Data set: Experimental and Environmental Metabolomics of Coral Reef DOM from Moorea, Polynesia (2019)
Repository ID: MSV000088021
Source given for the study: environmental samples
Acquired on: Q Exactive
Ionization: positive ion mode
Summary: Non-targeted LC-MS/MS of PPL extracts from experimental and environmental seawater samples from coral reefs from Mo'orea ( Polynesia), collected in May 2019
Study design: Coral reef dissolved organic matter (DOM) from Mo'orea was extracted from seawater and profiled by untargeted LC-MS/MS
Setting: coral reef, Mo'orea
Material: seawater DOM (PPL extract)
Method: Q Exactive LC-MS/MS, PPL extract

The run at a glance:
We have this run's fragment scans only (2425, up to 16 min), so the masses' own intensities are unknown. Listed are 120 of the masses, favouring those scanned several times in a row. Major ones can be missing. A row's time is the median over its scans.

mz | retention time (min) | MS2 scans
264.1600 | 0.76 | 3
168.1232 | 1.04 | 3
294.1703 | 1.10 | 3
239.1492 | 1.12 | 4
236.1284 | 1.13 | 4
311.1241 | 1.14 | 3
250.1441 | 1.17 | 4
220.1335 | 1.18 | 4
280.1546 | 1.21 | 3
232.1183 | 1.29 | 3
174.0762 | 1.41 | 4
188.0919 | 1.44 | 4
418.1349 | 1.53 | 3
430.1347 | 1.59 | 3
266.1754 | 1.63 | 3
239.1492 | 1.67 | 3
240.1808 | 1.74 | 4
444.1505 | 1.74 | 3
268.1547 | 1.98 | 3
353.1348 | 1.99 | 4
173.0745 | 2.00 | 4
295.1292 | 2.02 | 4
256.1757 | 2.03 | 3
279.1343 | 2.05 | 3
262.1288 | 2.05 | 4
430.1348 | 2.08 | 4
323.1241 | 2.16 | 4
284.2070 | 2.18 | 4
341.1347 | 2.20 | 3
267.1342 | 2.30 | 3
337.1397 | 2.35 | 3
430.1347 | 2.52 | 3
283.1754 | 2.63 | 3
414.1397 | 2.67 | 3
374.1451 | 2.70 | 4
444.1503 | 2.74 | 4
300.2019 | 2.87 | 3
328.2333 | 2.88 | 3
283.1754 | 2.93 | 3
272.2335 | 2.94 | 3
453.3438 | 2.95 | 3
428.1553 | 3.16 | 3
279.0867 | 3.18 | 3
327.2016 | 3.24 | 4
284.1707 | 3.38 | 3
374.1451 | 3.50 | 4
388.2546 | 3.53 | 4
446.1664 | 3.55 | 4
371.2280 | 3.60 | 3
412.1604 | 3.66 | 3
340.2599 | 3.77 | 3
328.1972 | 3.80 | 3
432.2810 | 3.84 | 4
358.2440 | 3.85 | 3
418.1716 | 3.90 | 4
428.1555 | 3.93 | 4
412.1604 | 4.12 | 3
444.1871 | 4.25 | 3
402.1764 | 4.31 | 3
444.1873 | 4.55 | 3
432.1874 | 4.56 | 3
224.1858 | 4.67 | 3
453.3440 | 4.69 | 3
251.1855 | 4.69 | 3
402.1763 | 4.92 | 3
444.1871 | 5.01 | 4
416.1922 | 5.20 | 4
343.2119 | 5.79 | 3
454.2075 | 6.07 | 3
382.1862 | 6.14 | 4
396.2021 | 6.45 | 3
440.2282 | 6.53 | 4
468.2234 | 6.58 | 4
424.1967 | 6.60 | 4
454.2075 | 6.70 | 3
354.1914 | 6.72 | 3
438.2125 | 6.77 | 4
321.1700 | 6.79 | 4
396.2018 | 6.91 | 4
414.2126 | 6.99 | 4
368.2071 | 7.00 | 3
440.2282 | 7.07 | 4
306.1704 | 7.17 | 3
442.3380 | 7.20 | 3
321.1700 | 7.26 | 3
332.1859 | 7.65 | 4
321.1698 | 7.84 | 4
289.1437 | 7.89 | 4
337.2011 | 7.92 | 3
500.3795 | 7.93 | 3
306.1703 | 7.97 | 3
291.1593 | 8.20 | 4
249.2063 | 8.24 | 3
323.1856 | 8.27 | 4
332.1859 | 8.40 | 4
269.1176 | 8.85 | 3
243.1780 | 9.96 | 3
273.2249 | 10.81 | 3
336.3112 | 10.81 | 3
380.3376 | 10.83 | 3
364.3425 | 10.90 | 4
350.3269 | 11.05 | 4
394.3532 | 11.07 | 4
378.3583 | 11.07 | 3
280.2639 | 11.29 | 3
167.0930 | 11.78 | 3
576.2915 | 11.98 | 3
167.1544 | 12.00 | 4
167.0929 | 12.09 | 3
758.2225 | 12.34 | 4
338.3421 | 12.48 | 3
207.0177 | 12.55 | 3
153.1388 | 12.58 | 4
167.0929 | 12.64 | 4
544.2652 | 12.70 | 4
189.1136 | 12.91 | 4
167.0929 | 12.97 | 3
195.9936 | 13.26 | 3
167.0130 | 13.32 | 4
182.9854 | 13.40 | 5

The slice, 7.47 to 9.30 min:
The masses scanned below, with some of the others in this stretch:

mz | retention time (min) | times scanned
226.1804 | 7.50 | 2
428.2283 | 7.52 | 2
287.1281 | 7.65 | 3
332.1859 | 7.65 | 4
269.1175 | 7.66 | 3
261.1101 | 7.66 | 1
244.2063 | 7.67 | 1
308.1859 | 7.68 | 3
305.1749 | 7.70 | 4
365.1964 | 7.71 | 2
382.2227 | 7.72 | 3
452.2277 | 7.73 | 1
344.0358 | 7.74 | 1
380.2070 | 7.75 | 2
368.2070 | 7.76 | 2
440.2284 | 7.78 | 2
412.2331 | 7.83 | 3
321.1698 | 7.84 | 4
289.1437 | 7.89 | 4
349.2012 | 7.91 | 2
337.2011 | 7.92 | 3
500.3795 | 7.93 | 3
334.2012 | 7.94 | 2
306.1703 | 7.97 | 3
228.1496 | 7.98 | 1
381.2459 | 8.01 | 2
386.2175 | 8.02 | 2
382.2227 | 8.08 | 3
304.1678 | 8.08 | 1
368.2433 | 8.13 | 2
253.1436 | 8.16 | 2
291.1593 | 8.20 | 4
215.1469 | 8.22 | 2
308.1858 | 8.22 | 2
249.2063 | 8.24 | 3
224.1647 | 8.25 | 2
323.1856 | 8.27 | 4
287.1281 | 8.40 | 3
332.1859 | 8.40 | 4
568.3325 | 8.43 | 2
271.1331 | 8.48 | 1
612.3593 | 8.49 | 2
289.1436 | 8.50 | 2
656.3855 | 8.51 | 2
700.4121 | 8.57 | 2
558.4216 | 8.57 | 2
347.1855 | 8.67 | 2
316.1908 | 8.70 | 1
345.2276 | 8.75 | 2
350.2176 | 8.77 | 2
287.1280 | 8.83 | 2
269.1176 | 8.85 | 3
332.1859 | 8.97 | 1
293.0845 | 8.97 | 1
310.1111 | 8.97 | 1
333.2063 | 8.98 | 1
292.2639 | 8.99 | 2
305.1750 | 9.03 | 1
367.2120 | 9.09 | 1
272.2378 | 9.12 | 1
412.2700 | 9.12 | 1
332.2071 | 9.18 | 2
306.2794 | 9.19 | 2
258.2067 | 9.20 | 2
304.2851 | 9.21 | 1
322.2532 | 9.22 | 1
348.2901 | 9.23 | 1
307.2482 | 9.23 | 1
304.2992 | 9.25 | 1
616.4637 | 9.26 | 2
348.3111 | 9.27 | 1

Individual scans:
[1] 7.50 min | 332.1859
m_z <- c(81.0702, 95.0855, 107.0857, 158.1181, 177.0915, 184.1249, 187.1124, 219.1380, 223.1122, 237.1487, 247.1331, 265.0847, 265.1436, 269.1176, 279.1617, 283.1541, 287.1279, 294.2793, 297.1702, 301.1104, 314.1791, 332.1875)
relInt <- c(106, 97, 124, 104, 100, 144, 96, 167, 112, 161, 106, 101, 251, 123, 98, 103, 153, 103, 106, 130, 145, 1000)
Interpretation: Neutral losses: C2H7N to 287.1279. Assigned ions: 287.1279 C17H19O4+, 265.1436 C15H21O4+, 237.1487 C14H21O3+, 219.1380 C14H19O2+. Best ion formula, uncertain: C19H26NO4+.

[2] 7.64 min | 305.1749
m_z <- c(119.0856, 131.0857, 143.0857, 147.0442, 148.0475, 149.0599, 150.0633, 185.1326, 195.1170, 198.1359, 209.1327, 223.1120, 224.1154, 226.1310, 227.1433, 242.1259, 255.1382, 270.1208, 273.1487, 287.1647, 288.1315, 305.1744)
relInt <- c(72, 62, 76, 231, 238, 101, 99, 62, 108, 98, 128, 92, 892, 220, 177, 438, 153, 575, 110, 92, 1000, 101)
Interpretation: Neutral losses: CH4O to 273.1487. Ion formula C18H25O4+; adduct and structure open. A better scan would help confirm this. Some main peaks are unassigned, so the spectrum may be mixed.

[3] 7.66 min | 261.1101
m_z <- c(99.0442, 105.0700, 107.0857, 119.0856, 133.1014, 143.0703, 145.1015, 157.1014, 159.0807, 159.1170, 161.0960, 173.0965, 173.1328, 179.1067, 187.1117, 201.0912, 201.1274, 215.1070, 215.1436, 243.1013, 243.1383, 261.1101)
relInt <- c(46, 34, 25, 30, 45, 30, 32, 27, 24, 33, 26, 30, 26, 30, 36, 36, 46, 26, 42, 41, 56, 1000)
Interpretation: Likely formula C13H18O4 ([M+Na]+, ion C13H18NaO4+). A better scan would help confirm this.

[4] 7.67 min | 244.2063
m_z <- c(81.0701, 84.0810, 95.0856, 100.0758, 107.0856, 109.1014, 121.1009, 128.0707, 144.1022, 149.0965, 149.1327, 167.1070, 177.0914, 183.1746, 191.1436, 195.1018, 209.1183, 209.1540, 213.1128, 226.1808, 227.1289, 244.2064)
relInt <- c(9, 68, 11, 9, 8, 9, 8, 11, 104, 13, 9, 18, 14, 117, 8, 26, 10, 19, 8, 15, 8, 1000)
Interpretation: By mass alone: 149.1327 C11H17+, 109.1014 C8H13+, 95.0856 C7H11+, 84.0810 C5H10N+, 81.0701 C6H9+. Commonly read as 84.0810 (lysine or pipecolate immonium), though other structures fit.

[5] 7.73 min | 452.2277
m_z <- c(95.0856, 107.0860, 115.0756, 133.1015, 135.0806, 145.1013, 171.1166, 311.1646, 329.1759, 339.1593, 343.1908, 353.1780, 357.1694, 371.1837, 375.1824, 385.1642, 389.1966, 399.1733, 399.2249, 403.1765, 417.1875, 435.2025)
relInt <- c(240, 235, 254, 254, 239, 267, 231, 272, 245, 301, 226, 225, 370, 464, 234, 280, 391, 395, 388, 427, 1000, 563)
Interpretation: Ion formula C23H34NO8+; adduct and structure open.

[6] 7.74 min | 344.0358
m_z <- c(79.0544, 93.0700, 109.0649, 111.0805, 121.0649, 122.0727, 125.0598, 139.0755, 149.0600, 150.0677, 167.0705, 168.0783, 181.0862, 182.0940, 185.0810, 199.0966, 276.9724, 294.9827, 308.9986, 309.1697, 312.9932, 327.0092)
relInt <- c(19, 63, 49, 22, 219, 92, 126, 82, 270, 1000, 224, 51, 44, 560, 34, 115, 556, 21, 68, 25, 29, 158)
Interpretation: Neutral losses: NH3 to 327.0092. By mass alone: 125.0598 C7H9O2+, 121.0649 C8H9O+, 93.0700 C7H9+. Ranked ion formulas (unconfirmed): C14H15ClNO5S+ 0.43.

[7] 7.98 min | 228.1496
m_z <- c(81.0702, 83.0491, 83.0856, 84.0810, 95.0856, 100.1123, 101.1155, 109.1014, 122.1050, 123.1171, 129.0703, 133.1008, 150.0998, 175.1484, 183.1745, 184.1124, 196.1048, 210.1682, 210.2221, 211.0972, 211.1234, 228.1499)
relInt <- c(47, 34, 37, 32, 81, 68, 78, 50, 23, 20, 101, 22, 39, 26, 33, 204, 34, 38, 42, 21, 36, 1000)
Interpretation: Assigned product ions: 184.1124 C13H14N+, 129.0703 C10H9+, 100.1123 C6H14N+, 95.0856 C7H11+. Ion formula C14H18N3+; adduct and structure open.

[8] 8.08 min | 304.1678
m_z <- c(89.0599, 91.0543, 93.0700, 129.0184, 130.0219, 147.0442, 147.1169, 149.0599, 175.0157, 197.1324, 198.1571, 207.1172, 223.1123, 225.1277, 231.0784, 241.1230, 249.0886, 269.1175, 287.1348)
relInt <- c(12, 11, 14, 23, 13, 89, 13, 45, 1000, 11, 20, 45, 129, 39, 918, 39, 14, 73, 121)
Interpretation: Peaks explained: 231.0784 C10H16O4P+, 175.0157 C6H8O4P+. Likely formula C14H23O4P ([M+NH4]+, ion C14H27NO4P+).
Chance of each structure for C14H23O4P [M+NH4]+:
- dibutyl phenyl phosphate, CCCCOP(=O)(OCCCC)Oc1ccccc1 (10%)
- (2,4-ditert-butylphenyl) dihydrogen phosphate, CC(C)(C)c1ccc(OP(=O)(O)O)c(C(C)(C)C)c1 (9%)
- (3,5-ditert-butylphenyl) dihydrogen phosphate, CC(C)(C)c1cc(OP(=O)(O)O)cc(C(C)(C)C)c1 (5%)
- none of these (76%)

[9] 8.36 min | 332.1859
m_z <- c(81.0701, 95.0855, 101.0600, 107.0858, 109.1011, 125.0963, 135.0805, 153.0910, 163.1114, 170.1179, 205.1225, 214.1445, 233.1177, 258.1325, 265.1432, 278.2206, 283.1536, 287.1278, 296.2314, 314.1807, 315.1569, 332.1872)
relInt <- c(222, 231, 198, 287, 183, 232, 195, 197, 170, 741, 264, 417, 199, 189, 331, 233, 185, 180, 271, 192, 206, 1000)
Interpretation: Ion formula C19H26NO4+; adduct and structure open.

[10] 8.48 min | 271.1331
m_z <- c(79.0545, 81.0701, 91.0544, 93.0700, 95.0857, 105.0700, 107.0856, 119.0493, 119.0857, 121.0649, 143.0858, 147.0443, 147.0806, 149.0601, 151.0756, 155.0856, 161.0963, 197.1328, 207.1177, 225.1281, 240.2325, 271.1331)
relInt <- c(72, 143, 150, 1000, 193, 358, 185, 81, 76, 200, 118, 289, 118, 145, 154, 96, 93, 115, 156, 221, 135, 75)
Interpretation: Ion formula C17H19O3+; adduct and structure open.

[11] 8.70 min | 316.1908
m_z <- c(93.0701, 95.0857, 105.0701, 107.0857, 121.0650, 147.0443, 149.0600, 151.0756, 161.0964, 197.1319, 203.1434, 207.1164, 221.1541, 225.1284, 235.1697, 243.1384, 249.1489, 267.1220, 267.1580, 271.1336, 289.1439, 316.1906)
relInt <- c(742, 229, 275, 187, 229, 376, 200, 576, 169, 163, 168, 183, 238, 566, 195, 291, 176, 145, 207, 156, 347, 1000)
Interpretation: Assigned product ions: 225.1284 C16H17O+, 151.0756 C9H11O2+, 93.0701 C7H9+. Likely formula C19H25NO3 ([M+H]+, ion C19H26NO3+).

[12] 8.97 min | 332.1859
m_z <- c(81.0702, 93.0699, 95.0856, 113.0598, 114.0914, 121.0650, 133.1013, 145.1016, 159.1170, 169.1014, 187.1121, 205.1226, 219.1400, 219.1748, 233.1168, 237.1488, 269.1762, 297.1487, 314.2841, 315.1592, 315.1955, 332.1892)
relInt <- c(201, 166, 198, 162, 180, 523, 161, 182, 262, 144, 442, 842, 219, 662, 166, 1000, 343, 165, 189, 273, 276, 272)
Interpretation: Ion formula C19H26NO4+; adduct and structure open.

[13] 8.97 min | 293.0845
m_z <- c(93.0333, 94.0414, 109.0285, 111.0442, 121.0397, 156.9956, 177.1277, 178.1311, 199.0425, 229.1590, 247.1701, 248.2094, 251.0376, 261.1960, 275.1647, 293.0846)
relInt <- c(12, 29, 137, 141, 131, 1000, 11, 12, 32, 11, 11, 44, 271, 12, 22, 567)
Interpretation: Ion formula C15H17O4S+; adduct and structure open. Likely class: Benzene and substituted derivatives.

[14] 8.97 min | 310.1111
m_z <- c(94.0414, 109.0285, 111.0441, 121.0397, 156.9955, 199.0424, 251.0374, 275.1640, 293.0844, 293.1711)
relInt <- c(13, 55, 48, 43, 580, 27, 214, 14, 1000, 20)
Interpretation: Neutral losses: NH3 to 293.0844, C3H9N to 251.0374. Tentatively 4-((4-Isopropoxyphenyl)sulfonyl)phenol, CC(C)Oc1ccc(S(=O)(=O)c2ccc(O)cc2)cc1 (C15H16O4S, [M+NH4]+). Likely class: Benzene and substituted derivatives.
Chance of each structure for C15H16O4S [M+NH4]+:
- 4-((4-Isopropoxyphenyl)sulfonyl)phenol, CC(C)Oc1ccc(S(=O)(=O)c2ccc(O)cc2)cc1 (60%)
- none of these (40%)

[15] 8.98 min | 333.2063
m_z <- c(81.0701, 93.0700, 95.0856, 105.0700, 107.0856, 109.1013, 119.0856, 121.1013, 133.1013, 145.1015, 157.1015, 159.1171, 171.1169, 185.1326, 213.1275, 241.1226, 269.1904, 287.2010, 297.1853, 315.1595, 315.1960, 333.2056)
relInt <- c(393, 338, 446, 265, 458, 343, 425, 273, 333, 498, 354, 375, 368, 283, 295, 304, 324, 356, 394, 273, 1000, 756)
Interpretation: Assigned product ions: 315.1960 C20H27O3+, 145.1015 C11H13+, 107.0856 C8H11+. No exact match. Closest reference: 7-hydroxy-10-(hydroxymethyl)-4,8,11,15-tetramethylbicyclo[11.2.0]pentadeca-4,8,14-trien-6-one, CC1=CC(=O)C(O)C(C)=CC(CO)C(C)CC2C=C(C)C2CC1 ([M+H-H2O]+ 301.2162), shifted by +31.9898 (+O2). Ion formula C20H29O4+. The link is tentative.

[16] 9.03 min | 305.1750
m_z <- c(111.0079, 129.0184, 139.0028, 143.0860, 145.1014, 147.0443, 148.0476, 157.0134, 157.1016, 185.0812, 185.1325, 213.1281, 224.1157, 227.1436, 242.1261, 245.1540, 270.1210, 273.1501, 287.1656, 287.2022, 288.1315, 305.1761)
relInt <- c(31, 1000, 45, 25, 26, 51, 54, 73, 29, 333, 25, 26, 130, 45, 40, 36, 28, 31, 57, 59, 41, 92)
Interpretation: Peaks explained: 287.1656 C18H23O3+, 185.0812 C9H13O4+, 147.0443 C9H7O2+, 129.0184 C5H5O4+. Best ion formula, uncertain: C18H25O4+.

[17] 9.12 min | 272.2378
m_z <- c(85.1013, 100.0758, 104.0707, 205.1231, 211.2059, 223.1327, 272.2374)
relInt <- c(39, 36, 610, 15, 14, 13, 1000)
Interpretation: By mass alone: 85.1013 C6H13+.

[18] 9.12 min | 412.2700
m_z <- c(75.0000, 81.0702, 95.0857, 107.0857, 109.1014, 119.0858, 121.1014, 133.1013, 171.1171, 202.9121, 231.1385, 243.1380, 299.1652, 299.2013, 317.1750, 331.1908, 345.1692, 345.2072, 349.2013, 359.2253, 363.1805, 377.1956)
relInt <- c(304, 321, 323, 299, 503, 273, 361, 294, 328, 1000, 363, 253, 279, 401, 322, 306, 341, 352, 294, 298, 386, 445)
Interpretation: Likely formula C22H34O6 ([M+NH4]+, ion C22H38NO6+).

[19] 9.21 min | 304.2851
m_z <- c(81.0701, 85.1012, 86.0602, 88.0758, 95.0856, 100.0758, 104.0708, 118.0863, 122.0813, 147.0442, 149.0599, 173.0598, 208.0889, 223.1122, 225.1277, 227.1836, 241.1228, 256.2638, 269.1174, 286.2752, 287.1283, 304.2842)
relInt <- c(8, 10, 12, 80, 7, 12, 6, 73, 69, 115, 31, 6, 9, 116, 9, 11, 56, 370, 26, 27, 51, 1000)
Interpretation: Assigned ions: 286.2752 C17H36NO2+, 256.2638 C16H34NO+, 122.0813 C4H12NO3+, 118.0863 C5H12NO2+, 88.0758 C4H10NO+. Likely formula C17H37NO3 ([M+H]+, ion C17H38NO3+).
Chance of each structure for C17H37NO3 [M+H]+:
- N,N-bis(2-hydroxyethyl)tridecan-1-amine oxide, CCCCCCCCCCCCC[N+]([O-])(CCO)CCO (47%)
- none of these (53%)

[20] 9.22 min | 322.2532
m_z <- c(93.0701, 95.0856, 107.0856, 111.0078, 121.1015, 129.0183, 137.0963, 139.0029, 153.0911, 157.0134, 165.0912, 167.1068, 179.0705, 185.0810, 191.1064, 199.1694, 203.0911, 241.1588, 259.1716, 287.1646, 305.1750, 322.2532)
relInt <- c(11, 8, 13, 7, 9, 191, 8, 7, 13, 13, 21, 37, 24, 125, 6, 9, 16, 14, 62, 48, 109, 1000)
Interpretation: By mass alone: 107.0856 C8H11+, 93.0701 C7H9+.

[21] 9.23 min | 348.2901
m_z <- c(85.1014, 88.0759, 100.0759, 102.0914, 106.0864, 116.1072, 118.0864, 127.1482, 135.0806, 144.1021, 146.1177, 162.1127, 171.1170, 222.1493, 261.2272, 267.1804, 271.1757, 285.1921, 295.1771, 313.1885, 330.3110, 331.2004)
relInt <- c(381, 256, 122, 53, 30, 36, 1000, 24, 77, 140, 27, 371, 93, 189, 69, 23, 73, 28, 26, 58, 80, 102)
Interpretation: Ion formula C22H38NO2+; adduct and structure open. A better scan would help confirm this.

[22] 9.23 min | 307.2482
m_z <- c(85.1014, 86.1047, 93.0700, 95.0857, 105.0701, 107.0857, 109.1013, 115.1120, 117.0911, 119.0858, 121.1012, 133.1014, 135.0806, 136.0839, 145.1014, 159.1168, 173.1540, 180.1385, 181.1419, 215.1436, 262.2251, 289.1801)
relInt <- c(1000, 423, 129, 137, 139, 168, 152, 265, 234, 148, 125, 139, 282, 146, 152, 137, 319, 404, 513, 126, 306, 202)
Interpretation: Fragments: 173.1540 C10H21O2+, 135.0806 C9H11O+, 85.1014 C6H13+. Likely formula C16H34O5 ([M+H]+, ion C16H35O5+).

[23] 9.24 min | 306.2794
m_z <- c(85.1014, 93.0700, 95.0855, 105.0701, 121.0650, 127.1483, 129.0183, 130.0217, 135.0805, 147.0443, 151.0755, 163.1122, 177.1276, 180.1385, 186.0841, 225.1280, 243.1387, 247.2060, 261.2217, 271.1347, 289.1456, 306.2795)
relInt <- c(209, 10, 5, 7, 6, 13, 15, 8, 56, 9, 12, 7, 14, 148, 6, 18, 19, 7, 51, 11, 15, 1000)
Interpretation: Neutral losses: C2H7N to 261.2217. Likely formula C20H35NO ([M+H]+, ion C20H36NO+).

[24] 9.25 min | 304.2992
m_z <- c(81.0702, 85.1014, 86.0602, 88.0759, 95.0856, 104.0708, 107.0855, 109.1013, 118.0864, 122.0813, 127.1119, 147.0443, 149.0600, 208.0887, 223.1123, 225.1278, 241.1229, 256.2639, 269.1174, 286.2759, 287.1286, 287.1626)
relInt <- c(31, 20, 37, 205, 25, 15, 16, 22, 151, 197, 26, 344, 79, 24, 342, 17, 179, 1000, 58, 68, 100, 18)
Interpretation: Best ion formula, uncertain: C21H38N+. A better scan would help confirm this.

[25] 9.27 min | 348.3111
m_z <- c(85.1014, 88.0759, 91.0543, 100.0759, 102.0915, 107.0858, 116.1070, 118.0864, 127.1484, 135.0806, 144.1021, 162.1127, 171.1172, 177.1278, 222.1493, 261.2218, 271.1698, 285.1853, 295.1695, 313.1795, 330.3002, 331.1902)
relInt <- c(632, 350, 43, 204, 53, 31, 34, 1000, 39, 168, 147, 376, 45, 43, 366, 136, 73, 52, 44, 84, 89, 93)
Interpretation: Ion formula C19H42NO4+; adduct and structure open.

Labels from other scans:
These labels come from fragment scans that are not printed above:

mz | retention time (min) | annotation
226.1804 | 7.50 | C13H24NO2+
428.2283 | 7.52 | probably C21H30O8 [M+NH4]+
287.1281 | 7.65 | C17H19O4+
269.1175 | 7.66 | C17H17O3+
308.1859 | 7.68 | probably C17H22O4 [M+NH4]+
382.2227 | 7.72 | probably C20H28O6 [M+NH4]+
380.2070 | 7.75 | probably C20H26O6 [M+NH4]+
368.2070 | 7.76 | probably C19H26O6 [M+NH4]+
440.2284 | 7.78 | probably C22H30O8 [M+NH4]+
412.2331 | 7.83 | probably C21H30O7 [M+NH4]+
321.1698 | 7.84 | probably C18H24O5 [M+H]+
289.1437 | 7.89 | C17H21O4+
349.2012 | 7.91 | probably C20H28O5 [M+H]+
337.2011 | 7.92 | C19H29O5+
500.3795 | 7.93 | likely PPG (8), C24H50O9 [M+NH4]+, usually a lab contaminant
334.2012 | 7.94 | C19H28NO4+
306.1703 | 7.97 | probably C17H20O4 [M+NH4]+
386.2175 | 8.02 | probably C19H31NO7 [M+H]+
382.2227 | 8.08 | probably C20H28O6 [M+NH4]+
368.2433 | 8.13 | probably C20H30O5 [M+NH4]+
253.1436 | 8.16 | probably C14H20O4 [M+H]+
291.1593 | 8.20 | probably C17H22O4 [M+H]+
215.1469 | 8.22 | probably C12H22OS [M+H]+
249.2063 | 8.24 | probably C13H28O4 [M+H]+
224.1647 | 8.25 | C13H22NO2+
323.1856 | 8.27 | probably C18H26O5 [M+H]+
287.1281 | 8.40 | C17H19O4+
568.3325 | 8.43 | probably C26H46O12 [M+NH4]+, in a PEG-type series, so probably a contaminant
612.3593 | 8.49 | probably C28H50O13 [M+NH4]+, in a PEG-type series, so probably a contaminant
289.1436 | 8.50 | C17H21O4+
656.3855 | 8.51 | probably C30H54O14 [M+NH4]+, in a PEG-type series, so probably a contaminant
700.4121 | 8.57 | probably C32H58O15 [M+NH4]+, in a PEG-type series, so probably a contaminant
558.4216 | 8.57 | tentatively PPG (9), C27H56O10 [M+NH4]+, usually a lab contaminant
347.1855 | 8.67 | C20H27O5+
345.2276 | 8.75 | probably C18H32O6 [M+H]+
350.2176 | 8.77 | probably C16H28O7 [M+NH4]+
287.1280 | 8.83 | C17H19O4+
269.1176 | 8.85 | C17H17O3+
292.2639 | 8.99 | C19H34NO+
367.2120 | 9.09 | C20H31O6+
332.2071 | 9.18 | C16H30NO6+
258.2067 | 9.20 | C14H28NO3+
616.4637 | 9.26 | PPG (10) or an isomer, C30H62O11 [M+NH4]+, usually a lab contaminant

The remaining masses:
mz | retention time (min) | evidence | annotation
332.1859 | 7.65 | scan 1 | tentatively C19H26NO4+
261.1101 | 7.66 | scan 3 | probably C13H18O4 [M+Na]+
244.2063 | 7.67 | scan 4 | unknown
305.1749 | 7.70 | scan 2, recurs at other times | probably C18H25O4+ (the spectrum may be mixed) (perhaps background, or a peak's tail)
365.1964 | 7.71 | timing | probably [M+H]+ of the molecule that gives 382.2227 (C20H28O6)
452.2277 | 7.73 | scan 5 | C23H34NO8+
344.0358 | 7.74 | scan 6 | unknown
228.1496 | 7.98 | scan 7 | C14H18N3+
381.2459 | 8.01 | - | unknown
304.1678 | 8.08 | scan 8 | probably C14H23O4P [M+NH4]+
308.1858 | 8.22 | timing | probably [M+NH4]+ of the molecule that gives 291.1593 (C17H22O4)
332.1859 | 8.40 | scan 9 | C19H26NO4+
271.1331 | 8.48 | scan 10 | C17H19O3+
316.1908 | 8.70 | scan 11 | probably C19H25NO3 [M+H]+
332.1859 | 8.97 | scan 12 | C19H26NO4+
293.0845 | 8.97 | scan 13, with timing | probably [M+H]+ of the molecule that gives 310.1111 (tentatively 4-((4-Isopropoxyphenyl)sulfonyl)phenol), usually a lab contaminant
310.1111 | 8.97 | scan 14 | tentatively 4-((4-Isopropoxyphenyl)sulfonyl)phenol, C15H16O4S [M+NH4]+, usually a lab contaminant
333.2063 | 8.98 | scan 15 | C20H29O4+
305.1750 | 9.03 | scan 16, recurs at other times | tentatively C18H25O4+ (perhaps background, or a peak's tail)
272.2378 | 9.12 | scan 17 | unknown
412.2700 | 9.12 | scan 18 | probably C22H34O6 [M+NH4]+
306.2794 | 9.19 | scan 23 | probably C20H35NO [M+H]+
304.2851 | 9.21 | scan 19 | probably C17H37NO3 [M+H]+
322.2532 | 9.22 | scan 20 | unknown
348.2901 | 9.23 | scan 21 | probably C22H38NO2+
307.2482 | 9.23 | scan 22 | probably C16H34O5 [M+H]+
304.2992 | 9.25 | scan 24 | tentatively C21H38N+
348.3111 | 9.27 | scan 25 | C19H42NO4+

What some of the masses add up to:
- At 7.72 min, 2 masses probably come from one molecule, C20H28O6: 382.2227 [M+NH4]+ and 365.1964 [M+H]+.
- At 8.20 min, 2 masses probably come from one molecule, C17H22O4: 291.1593 [M+H]+ and 308.1858 [M+NH4]+.
- At 8.97 min, 2 masses probably come from one molecule, tentatively 4-((4-Isopropoxyphenyl)sulfonyl)phenol (C15H16O4S), usually a lab contaminant: 310.1111 [M+NH4]+ and 293.0845 [M+H]+.